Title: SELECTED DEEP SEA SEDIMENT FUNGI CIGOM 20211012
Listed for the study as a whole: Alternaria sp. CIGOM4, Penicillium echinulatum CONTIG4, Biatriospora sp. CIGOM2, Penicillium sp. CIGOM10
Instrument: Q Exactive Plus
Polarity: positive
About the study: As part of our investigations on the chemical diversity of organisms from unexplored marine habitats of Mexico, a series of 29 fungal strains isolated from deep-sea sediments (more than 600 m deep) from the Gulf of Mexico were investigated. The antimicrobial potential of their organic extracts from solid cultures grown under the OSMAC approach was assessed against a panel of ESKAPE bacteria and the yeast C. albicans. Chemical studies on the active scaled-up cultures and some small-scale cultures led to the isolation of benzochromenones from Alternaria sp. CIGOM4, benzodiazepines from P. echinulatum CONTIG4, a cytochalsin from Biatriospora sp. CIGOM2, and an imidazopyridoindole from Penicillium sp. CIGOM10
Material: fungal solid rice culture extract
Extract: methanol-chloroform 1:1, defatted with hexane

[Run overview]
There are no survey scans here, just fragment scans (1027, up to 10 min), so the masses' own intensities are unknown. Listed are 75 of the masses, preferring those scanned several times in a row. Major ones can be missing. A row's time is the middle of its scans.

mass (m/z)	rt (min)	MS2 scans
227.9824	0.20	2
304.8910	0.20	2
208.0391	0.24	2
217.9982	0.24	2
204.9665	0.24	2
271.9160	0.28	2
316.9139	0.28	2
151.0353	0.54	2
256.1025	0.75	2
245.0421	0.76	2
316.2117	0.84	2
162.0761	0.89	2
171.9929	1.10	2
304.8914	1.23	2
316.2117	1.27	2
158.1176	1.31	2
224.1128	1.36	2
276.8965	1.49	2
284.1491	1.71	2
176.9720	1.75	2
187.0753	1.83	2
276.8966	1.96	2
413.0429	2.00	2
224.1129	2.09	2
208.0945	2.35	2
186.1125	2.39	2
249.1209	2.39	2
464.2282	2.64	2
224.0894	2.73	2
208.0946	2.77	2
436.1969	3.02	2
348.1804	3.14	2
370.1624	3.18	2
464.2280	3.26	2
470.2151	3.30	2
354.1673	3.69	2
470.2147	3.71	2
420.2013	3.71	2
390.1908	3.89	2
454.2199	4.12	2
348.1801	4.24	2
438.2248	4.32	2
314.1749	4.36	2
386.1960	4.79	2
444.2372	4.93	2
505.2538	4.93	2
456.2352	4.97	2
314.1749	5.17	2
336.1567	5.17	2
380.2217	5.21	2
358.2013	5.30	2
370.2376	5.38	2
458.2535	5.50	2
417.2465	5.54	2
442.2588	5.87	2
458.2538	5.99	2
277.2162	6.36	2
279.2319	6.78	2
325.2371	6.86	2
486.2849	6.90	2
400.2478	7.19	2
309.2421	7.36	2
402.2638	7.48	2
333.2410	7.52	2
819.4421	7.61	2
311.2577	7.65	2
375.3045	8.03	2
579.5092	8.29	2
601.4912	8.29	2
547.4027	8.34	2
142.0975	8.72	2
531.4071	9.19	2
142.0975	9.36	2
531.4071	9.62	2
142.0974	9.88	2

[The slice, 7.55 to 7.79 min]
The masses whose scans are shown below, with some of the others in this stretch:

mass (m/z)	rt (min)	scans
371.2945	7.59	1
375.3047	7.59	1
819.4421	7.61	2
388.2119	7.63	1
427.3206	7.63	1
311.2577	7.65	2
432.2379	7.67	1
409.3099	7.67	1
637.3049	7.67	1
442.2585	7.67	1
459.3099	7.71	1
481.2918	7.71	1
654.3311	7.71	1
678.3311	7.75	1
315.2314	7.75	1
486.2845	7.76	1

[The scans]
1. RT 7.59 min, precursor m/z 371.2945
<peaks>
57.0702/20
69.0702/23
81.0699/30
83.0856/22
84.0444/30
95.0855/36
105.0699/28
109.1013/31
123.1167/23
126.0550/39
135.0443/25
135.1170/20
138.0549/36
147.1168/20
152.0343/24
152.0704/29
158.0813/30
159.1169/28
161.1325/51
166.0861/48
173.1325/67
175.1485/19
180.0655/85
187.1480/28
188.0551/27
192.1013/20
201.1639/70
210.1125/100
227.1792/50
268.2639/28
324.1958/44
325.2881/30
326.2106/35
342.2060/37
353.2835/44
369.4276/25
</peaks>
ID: Tentative composition C25H39O2+. Confidence 0.62.
Peak formulas, by exact mass: m/z 57.0702 C4H9+; m/z 69.0702 C5H9+; m/z 81.0699 C6H9+; m/z 83.0856 C6H11+; m/z 95.0855 C7H11+; m/z 105.0699 C8H9+; m/z 109.1013 C8H13+; m/z 123.1167 C9H15+; m/z 135.0443 C8H7O2+; m/z 135.1170 C10H15+; m/z 147.1168 C11H15+; m/z 175.1485 C13H19+ (C12H20O2 lost); m/z 187.1480 C14H19+ (C11H20O2 lost); m/z 201.1639 C15H21+ (C10H18O2 lost); m/z 227.1792 C17H23+ (C8H16O2 lost); m/z 325.2881 C24H37+ (CH2O2 lost); m/z 353.2835 C25H37O+ (H2O lost)

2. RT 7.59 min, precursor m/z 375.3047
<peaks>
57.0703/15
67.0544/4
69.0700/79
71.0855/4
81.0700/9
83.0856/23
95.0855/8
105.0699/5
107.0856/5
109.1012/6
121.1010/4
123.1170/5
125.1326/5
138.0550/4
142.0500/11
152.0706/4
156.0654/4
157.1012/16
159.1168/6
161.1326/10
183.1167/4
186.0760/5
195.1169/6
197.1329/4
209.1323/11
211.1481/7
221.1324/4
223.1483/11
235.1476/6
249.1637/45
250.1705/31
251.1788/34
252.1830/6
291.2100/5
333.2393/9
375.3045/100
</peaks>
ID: Ion formula C28H39+; adduct and structure open. Confidence 1.00.
Peak formulas, by exact mass: m/z 57.0703 C4H9+; m/z 67.0544 C5H7+; m/z 69.0700 C5H9+; m/z 71.0855 C5H11+; m/z 81.0700 C6H9+; m/z 83.0856 C6H11+; m/z 95.0855 C7H11+; m/z 105.0699 C8H9+; m/z 107.0856 C8H11+; m/z 109.1012 C8H13+; m/z 121.1010 C9H13+; m/z 123.1170 C9H15+; m/z 125.1326 C9H17+; m/z 157.1012 C12H13+; m/z 183.1167 C14H15+ (C14H24 lost); m/z 195.1169 C15H15+ (C13H24 lost); m/z 197.1329 C15H17+ (C13H22 lost); m/z 209.1323 C16H17+ (C12H22 lost); m/z 211.1481 C16H19+ (C12H20 lost); m/z 221.1324 C17H17+ (C11H22 lost); m/z 223.1483 C17H19+ (C11H20 lost); m/z 235.1476 C18H19+ (C10H20 lost); m/z 249.1637 C19H21+ (C9H18 lost); m/z 251.1788 C19H23+ (C9H16 lost); m/z 291.2100 C22H27+ (C6H12 lost); m/z 375.3045 C28H39+ precursor

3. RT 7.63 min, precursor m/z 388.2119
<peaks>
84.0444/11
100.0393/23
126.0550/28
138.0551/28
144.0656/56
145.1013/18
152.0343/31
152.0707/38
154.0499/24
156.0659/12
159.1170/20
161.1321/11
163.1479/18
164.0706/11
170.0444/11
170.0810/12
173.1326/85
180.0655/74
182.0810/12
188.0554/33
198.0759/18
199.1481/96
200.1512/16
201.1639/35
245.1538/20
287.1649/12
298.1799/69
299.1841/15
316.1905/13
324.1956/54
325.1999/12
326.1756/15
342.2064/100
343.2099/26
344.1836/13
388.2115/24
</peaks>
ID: Ion formula C22H30NO5+; adduct and structure open. Confidence 1.00.
Peak formulas, by exact mass: m/z 84.0444 C4H6NO+; m/z 100.0393 C4H6NO2+; m/z 126.0550 C6H8NO2+; m/z 138.0551 C7H8NO2+; m/z 144.0656 C6H10NO3+; m/z 145.1013 C11H13+; m/z 152.0343 C7H6NO3+; m/z 152.0707 C8H10NO2+; m/z 154.0499 C7H8NO3+; m/z 156.0659 C7H10NO3+; m/z 163.1479 C12H19+; m/z 164.0706 C9H10NO2+; m/z 170.0444 C7H8NO4+; m/z 170.0810 C8H12NO3+; m/z 180.0655 C9H10NO3+; m/z 182.0810 C9H12NO3+; m/z 188.0554 C7H10NO5+; m/z 198.0759 C9H12NO4+ (C13H18O lost); m/z 199.1481 C15H19+ (C7H11NO5 lost); m/z 201.1639 C15H21+ (C7H9NO5 lost); m/z 245.1538 C16H21O2+ (C6H9NO3 lost); m/z 287.1649 C18H23O3+ (C4H7NO2 lost); m/z 298.1799 C19H24NO2+ (C3H6O3 lost); m/z 316.1905 C19H26NO3+ (C3H4O2 lost); m/z 324.1956 C21H26NO2+ (CH2O2 + H2O lost); m/z 326.1756 C20H24NO3+ (C2H6O2 lost); m/z 342.2064 C21H28NO3+ (CH2O2 lost); m/z 388.2115 C22H30NO5+ precursor

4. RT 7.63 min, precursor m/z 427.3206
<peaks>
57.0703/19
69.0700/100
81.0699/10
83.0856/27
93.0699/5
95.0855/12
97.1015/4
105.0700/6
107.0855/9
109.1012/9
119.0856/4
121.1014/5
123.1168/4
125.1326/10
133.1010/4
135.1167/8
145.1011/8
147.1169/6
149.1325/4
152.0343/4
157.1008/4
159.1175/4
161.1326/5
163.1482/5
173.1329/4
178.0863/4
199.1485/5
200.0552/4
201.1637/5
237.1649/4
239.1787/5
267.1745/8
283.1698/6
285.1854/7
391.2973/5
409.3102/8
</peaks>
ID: Ion formula C28H43O3+; adduct and structure open. Confidence 1.00. Class: Steroids and steroid derivatives.
Peak formulas, by exact mass: m/z 57.0703 C4H9+; m/z 69.0700 C5H9+; m/z 81.0699 C6H9+; m/z 83.0856 C6H11+; m/z 93.0699 C7H9+; m/z 95.0855 C7H11+; m/z 97.1015 C7H13+; m/z 105.0700 C8H9+; m/z 107.0855 C8H11+; m/z 109.1012 C8H13+; m/z 121.1014 C9H13+; m/z 123.1168 C9H15+; m/z 125.1326 C9H17+; m/z 135.1167 C10H15+; m/z 145.1011 C11H13+; m/z 147.1169 C11H15+; m/z 149.1325 C11H17+; m/z 157.1008 C12H13+; m/z 163.1482 C12H19+; m/z 199.1485 C15H19+; m/z 201.1637 C15H21+; m/z 239.1787 C18H23+ (C10H20O3 lost); m/z 267.1745 C19H23O+ (C9H20O2 lost); m/z 283.1698 C19H23O2+ (C9H20O lost); m/z 285.1854 C19H25O2+ (C9H18O lost); m/z 409.3102 C28H41O2+ (H2O lost)

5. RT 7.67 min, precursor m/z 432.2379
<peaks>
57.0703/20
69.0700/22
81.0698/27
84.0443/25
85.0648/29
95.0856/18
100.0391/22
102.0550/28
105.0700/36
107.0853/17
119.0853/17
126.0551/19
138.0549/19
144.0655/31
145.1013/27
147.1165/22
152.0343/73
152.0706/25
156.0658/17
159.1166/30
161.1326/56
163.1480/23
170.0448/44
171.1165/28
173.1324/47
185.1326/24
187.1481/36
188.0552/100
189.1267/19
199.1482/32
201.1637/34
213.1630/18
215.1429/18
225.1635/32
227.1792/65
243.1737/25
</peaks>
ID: Likely formula C24H33NO6 ([M+H]+, ion C24H34NO6+). Confidence 0.96.
Peak formulas, by exact mass: m/z 57.0703 C4H9+; m/z 69.0700 C5H9+; m/z 81.0698 C6H9+; m/z 84.0443 C4H6NO+; m/z 85.0648 C5H9O+; m/z 95.0856 C7H11+; m/z 100.0391 C4H6NO2+; m/z 102.0550 C4H8NO2+; m/z 105.0700 C8H9+; m/z 107.0853 C8H11+; m/z 119.0853 C9H11+; m/z 126.0551 C6H8NO2+; m/z 138.0549 C7H8NO2+; m/z 144.0655 C6H10NO3+; m/z 145.1013 C11H13+; m/z 147.1165 C11H15+; m/z 152.0343 C7H6NO3+; m/z 152.0706 C8H10NO2+; m/z 156.0658 C7H10NO3+; m/z 163.1480 C12H19+; m/z 170.0448 C7H8NO4+; m/z 171.1165 C13H15+; m/z 185.1326 C14H17+; m/z 187.1481 C14H19+; m/z 188.0552 C7H10NO5+; m/z 189.1267 C13H17O+; m/z 199.1482 C15H19+; m/z 201.1637 C15H21+; m/z 213.1630 C16H21+; m/z 215.1429 C15H19O+; m/z 225.1635 C17H21+; m/z 227.1792 C17H23+; m/z 243.1737 C17H23O+ (C7H11NO5 lost)

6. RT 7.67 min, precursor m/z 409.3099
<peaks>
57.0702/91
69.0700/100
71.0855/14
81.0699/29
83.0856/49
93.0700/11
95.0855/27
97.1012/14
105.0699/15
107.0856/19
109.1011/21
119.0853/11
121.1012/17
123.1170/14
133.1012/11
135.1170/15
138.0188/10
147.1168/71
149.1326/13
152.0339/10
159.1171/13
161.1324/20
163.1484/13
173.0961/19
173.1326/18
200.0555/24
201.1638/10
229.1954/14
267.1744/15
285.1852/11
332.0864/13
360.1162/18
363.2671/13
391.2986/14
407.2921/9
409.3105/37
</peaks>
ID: Tentative composition C28H41O2+. Confidence 0.81.
Peak formulas, by exact mass: m/z 57.0702 C4H9+; m/z 69.0700 C5H9+; m/z 71.0855 C5H11+; m/z 81.0699 C6H9+; m/z 83.0856 C6H11+; m/z 93.0700 C7H9+; m/z 95.0855 C7H11+; m/z 97.1012 C7H13+; m/z 105.0699 C8H9+; m/z 107.0856 C8H11+; m/z 109.1011 C8H13+; m/z 119.0853 C9H11+; m/z 121.1012 C9H13+; m/z 123.1170 C9H15+; m/z 133.1012 C10H13+; m/z 135.1170 C10H15+; m/z 147.1168 C11H15+; m/z 149.1326 C11H17+; m/z 163.1484 C12H19+; m/z 173.0961 C12H13O+; m/z 201.1638 C15H21+; m/z 229.1954 C17H25+ (C11H16O2 lost); m/z 267.1744 C19H23O+ (C9H18O lost); m/z 285.1852 C19H25O2+ (C9H16 lost); m/z 363.2671 C26H35O+ (C2H6O lost); m/z 391.2986 C28H39O+ (H2O lost); m/z 409.3105 C28H41O2+ precursor
Ranked candidates for C28H40O2 [M+H]+: CC12CCC(O)CC1=CCC1C2CCC2(C)C(C(=O)CCC3=CCCC=C3)CCC12 0.19; CC(COc1ccccc1)C1CCC2C3CC=C4CC(O)CCC4(C)C3CCC12C 0.14; other 0.67

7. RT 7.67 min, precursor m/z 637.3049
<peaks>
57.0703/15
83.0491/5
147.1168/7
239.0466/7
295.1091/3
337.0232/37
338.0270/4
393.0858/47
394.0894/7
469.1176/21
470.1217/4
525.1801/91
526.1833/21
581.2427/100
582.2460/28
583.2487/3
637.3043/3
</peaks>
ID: Tentative composition C33H51O8P2+. Confidence 0.58.
Peak formulas, by exact mass: m/z 57.0703 C4H9+; m/z 83.0491 C5H7O+; m/z 147.1168 C11H15+; m/z 239.0466 C11H12O4P+; m/z 337.0232 C11H15O8P2+; m/z 393.0858 C15H23O8P2+; m/z 469.1176 C21H27O8P2+ (C12H24 lost); m/z 525.1801 C25H35O8P2+ (C8H16 lost); m/z 581.2427 C29H43O8P2+ (C4H8 lost); m/z 637.3043 C33H51O8P2+ precursor
Ranked candidates for C33H50O8P2 [M+H]+: CC(C)(C)c1ccc(OP2(=O)OCC3(CO2)COP(=O)(Oc2ccc(C(C)(C)C)cc2C(C)(C)C)OC3)c(C(C)(C)C)c1 0.47; other 0.53

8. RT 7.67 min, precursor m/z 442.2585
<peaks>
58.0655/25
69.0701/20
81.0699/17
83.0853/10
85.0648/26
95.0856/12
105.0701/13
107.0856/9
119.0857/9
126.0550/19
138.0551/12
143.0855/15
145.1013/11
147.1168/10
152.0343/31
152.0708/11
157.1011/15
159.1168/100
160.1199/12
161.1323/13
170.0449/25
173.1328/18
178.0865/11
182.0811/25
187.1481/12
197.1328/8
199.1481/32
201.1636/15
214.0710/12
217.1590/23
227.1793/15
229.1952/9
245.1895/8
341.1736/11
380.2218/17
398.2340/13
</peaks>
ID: Tentative composition C26H36NO5+. Confidence 0.84.
Peak formulas, by exact mass: m/z 58.0655 C3H8N+; m/z 69.0701 C5H9+; m/z 81.0699 C6H9+; m/z 83.0853 C6H11+; m/z 85.0648 C5H9O+; m/z 95.0856 C7H11+; m/z 105.0701 C8H9+; m/z 107.0856 C8H11+; m/z 119.0857 C9H11+; m/z 126.0550 C6H8NO2+; m/z 138.0551 C7H8NO2+; m/z 143.0855 C11H11+; m/z 145.1013 C11H13+; m/z 147.1168 C11H15+; m/z 152.0343 C7H6NO3+; m/z 152.0708 C8H10NO2+; m/z 157.1011 C12H13+; m/z 170.0449 C7H8NO4+; m/z 178.0865 C10H12NO2+; m/z 182.0811 C9H12NO3+; m/z 187.1481 C14H19+; m/z 197.1328 C15H17+; m/z 199.1481 C15H19+; m/z 201.1636 C15H21+; m/z 214.0710 C9H12NO5+; m/z 217.1590 C15H21O+; m/z 227.1793 C17H23+; m/z 229.1952 C17H25+; m/z 245.1895 C17H25O+ (C9H11NO4 lost); m/z 380.2218 C24H30NO3+ (C2H6O2 lost); m/z 398.2340 C24H32NO4+ (C2H4O lost)

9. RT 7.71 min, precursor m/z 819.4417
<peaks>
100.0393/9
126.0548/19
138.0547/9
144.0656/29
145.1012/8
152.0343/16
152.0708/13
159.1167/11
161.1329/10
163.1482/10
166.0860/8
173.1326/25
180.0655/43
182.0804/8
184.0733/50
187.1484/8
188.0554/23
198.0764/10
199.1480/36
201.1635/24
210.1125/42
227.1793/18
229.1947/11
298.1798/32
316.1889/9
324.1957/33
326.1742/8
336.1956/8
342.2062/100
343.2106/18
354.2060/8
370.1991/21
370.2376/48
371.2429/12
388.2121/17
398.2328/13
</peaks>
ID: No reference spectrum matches. No confident formula. Low-mass fragments fit 163.1482 C12H19+, 152.0708 C8H10NO2+, 145.1012 C11H13+, 144.0656 C6H10NO3+, 138.0547 C7H8NO2+, 126.0548 C6H8NO2+, 100.0393 C4H6NO2+.

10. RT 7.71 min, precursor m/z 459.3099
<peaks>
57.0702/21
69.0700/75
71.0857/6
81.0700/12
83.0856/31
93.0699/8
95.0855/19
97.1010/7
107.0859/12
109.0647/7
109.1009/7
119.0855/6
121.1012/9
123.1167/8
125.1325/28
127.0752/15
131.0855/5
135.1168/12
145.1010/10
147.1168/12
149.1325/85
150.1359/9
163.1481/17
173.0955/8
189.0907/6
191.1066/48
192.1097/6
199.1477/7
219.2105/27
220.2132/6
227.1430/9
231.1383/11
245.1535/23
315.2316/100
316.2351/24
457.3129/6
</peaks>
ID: Ion formula C28H43O5+; adduct and structure open. Confidence 0.98. Class: Prenol lipids.
Peak formulas, by exact mass: m/z 57.0702 C4H9+; m/z 69.0700 C5H9+; m/z 71.0857 C5H11+; m/z 81.0700 C6H9+; m/z 83.0856 C6H11+; m/z 93.0699 C7H9+; m/z 95.0855 C7H11+; m/z 97.1010 C7H13+; m/z 107.0859 C8H11+; m/z 109.0647 C7H9O+; m/z 109.1009 C8H13+; m/z 119.0855 C9H11+; m/z 121.1012 C9H13+; m/z 123.1167 C9H15+; m/z 125.1325 C9H17+; m/z 127.0752 C7H11O2+; m/z 131.0855 C10H11+; m/z 135.1168 C10H15+; m/z 145.1010 C11H13+; m/z 147.1168 C11H15+; m/z 149.1325 C11H17+; m/z 163.1481 C12H19+; m/z 173.0955 C12H13O+; m/z 189.0907 C12H13O2+; m/z 191.1066 C12H15O2+; m/z 199.1477 C15H19+; m/z 219.2105 C16H27+; m/z 227.1430 C16H19O+; m/z 231.1383 C15H19O2+; m/z 245.1535 C16H21O2+; m/z 315.2316 C21H31O2+ (C7H12O3 lost)

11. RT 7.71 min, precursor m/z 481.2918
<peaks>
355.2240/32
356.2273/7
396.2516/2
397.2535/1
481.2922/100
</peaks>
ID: Likely formula C28H42O5 ([M+Na]+, ion C28H42NaO5+). Confidence 0.84. Class: Prenol lipids.
Peak formulas, by exact mass: m/z 355.2240 C21H32NaO3+ (C7H10O2 lost); m/z 481.2922 C28H42NaO5+ precursor

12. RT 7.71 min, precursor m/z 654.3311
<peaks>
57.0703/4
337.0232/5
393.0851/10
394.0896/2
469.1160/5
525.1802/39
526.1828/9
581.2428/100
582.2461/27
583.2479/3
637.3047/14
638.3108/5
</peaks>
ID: Tentative composition C33H54NO8P2+. The call may need more than this one scan. Confidence 0.65.
Peak formulas, by exact mass: m/z 57.0703 C4H9+; m/z 337.0232 C11H15O8P2+; m/z 393.0851 C15H23O8P2+; m/z 469.1160 C21H27O8P2+ (C12H27N lost); m/z 525.1802 C25H35O8P2+ (C8H19N lost); m/z 581.2428 C29H43O8P2+ (C4H11N lost); m/z 637.3047 C33H51O8P2+ (NH3 lost)
Ranked candidates for C33H50O8P2 [M+NH4]+: CC(C)(C)c1ccc(OP2(=O)OCC3(CO2)COP(=O)(Oc2ccc(C(C)(C)C)cc2C(C)(C)C)OC3)c(C(C)(C)C)c1 0.34; other 0.66

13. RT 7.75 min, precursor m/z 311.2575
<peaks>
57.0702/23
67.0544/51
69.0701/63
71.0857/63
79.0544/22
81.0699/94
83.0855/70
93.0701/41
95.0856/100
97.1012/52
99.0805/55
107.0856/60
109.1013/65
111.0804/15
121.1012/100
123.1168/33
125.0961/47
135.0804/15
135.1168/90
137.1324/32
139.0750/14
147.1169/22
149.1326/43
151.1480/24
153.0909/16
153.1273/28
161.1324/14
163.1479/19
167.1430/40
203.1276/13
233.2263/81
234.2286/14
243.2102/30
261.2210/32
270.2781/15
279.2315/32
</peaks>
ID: Ion formula C19H35O3+; adduct and structure open. Confidence 1.00.
Peak formulas, by exact mass: m/z 57.0702 C4H9+; m/z 67.0544 C5H7+; m/z 69.0701 C5H9+; m/z 71.0857 C5H11+; m/z 79.0544 C6H7+; m/z 81.0699 C6H9+; m/z 83.0855 C6H11+; m/z 93.0701 C7H9+; m/z 95.0856 C7H11+; m/z 97.1012 C7H13+; m/z 99.0805 C6H11O+; m/z 107.0856 C8H11+; m/z 109.1013 C8H13+; m/z 111.0804 C7H11O+; m/z 121.1012 C9H13+ (C10H22O3 lost); m/z 123.1168 C9H15+ (C10H20O3 lost); m/z 125.0961 C8H13O+ (C11H22O2 lost); m/z 135.0804 C9H11O+; m/z 135.1168 C10H15+ (C9H20O3 lost); m/z 137.1324 C10H17+ (C9H18O3 lost); m/z 139.0750 C8H11O2+ (C11H24O lost); m/z 147.1169 C11H15+; m/z 149.1326 C11H17+ (C8H18O3 lost); m/z 151.1480 C11H19+ (C8H16O3 lost); m/z 153.0909 C9H13O2+ (C10H22O lost); m/z 153.1273 C10H17O+ (C9H18O2 lost); m/z 163.1479 C12H19+ (C7H16O3 lost); m/z 167.1430 C11H19O+ (C8H16O2 lost); m/z 233.2263 C17H29+ (C2H6O3 lost); m/z 243.2102 C18H27+; m/z 261.2210 C18H29O+; m/z 279.2315 C18H31O2+ (CH4O lost)

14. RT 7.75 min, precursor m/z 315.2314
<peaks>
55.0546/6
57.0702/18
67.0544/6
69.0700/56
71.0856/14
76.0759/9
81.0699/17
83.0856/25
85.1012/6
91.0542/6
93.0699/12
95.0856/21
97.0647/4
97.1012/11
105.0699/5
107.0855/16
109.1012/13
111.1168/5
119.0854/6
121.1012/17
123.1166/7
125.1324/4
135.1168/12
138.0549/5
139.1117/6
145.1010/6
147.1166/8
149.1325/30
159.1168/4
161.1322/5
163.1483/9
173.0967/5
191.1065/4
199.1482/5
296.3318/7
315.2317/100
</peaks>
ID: Ion formula C21H31O2+; adduct and structure open. Confidence 1.00.
Peak formulas, by exact mass: m/z 55.0546 C4H7+; m/z 57.0702 C4H9+; m/z 67.0544 C5H7+; m/z 69.0700 C5H9+; m/z 71.0856 C5H11+; m/z 81.0699 C6H9+; m/z 83.0856 C6H11+; m/z 85.1012 C6H13+; m/z 91.0542 C7H7+; m/z 93.0699 C7H9+; m/z 95.0856 C7H11+; m/z 97.0647 C6H9O+; m/z 97.1012 C7H13+; m/z 105.0699 C8H9+; m/z 107.0855 C8H11+; m/z 109.1012 C8H13+; m/z 111.1168 C8H15+; m/z 119.0854 C9H11+ (C12H20O2 lost); m/z 121.1012 C9H13+ (C12H18O2 lost); m/z 123.1166 C9H15+ (C12H16O2 lost); m/z 125.1324 C9H17+ (C12H14O2 lost); m/z 135.1168 C10H15+ (C11H16O2 lost); m/z 139.1117 C9H15O+ (C12H16O lost); m/z 145.1010 C11H13+ (C10H18O2 lost); m/z 147.1166 C11H15+ (C10H16O2 lost); m/z 149.1325 C11H17+ (C10H14O2 lost); m/z 163.1483 C12H19+ (C9H12O2 lost); m/z 173.0967 C12H13O+ (C9H18O lost); m/z 191.1065 C12H15O2+ (C9H16 lost); m/z 199.1482 C15H19+ (C6H12O2 lost); m/z 315.2317 C21H31O2+ precursor

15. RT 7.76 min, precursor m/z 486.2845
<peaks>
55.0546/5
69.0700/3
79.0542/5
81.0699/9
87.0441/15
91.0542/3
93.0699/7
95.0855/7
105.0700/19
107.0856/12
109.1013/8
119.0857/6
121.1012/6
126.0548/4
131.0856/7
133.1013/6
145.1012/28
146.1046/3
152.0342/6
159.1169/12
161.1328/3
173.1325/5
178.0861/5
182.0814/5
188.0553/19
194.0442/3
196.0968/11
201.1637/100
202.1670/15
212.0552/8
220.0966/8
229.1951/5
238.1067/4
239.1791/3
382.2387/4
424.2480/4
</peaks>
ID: Likely formula C28H39NO6 ([M+H]+, ion C28H40NO6+). Confidence 0.82.
Peak formulas, by exact mass: m/z 55.0546 C4H7+; m/z 79.0542 C6H7+; m/z 81.0699 C6H9+; m/z 87.0441 C4H7O2+; m/z 93.0699 C7H9+; m/z 95.0855 C7H11+; m/z 105.0700 C8H9+; m/z 107.0856 C8H11+; m/z 109.1013 C8H13+; m/z 119.0857 C9H11+; m/z 121.1012 C9H13+; m/z 126.0548 C6H8NO2+; m/z 131.0856 C10H11+; m/z 133.1013 C10H13+; m/z 145.1012 C11H13+; m/z 152.0342 C7H6NO3+; m/z 178.0861 C10H12NO2+; m/z 182.0814 C9H12NO3+; m/z 188.0553 C7H10NO5+; m/z 196.0968 C10H14NO3+; m/z 201.1637 C15H21+; m/z 212.0552 C9H10NO5+; m/z 220.0966 C12H14NO3+; m/z 229.1951 C17H25+

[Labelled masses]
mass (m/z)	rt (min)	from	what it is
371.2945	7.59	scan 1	tentatively C25H39O2+
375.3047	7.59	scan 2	C28H39+
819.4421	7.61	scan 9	not assigned
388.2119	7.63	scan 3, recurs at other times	C22H30NO5+ (perhaps background, or a peak's tail)
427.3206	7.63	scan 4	C28H43O3+
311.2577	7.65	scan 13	C19H35O3+
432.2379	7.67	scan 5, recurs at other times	probably C24H33NO6 [M+H]+ (perhaps background, or a peak's tail)
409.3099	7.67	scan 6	tentatively C28H41O2+
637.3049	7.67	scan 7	tentatively C33H51O8P2+
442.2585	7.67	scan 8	tentatively C26H36NO5+
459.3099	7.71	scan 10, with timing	probably [M+H]+ of the molecule that gives 481.2918 (C28H42O5)
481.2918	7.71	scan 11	probably C28H42O5 [M+Na]+
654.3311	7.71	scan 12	tentatively C33H54NO8P2+
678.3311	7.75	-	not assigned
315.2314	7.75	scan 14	C21H31O2+
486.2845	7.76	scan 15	probably C28H39NO6 [M+H]+

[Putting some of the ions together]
- At 7.71 min, 2 masses probably come from one molecule, C28H42O5: 481.2918 [M+Na]+ and 459.3099 [M+H]+.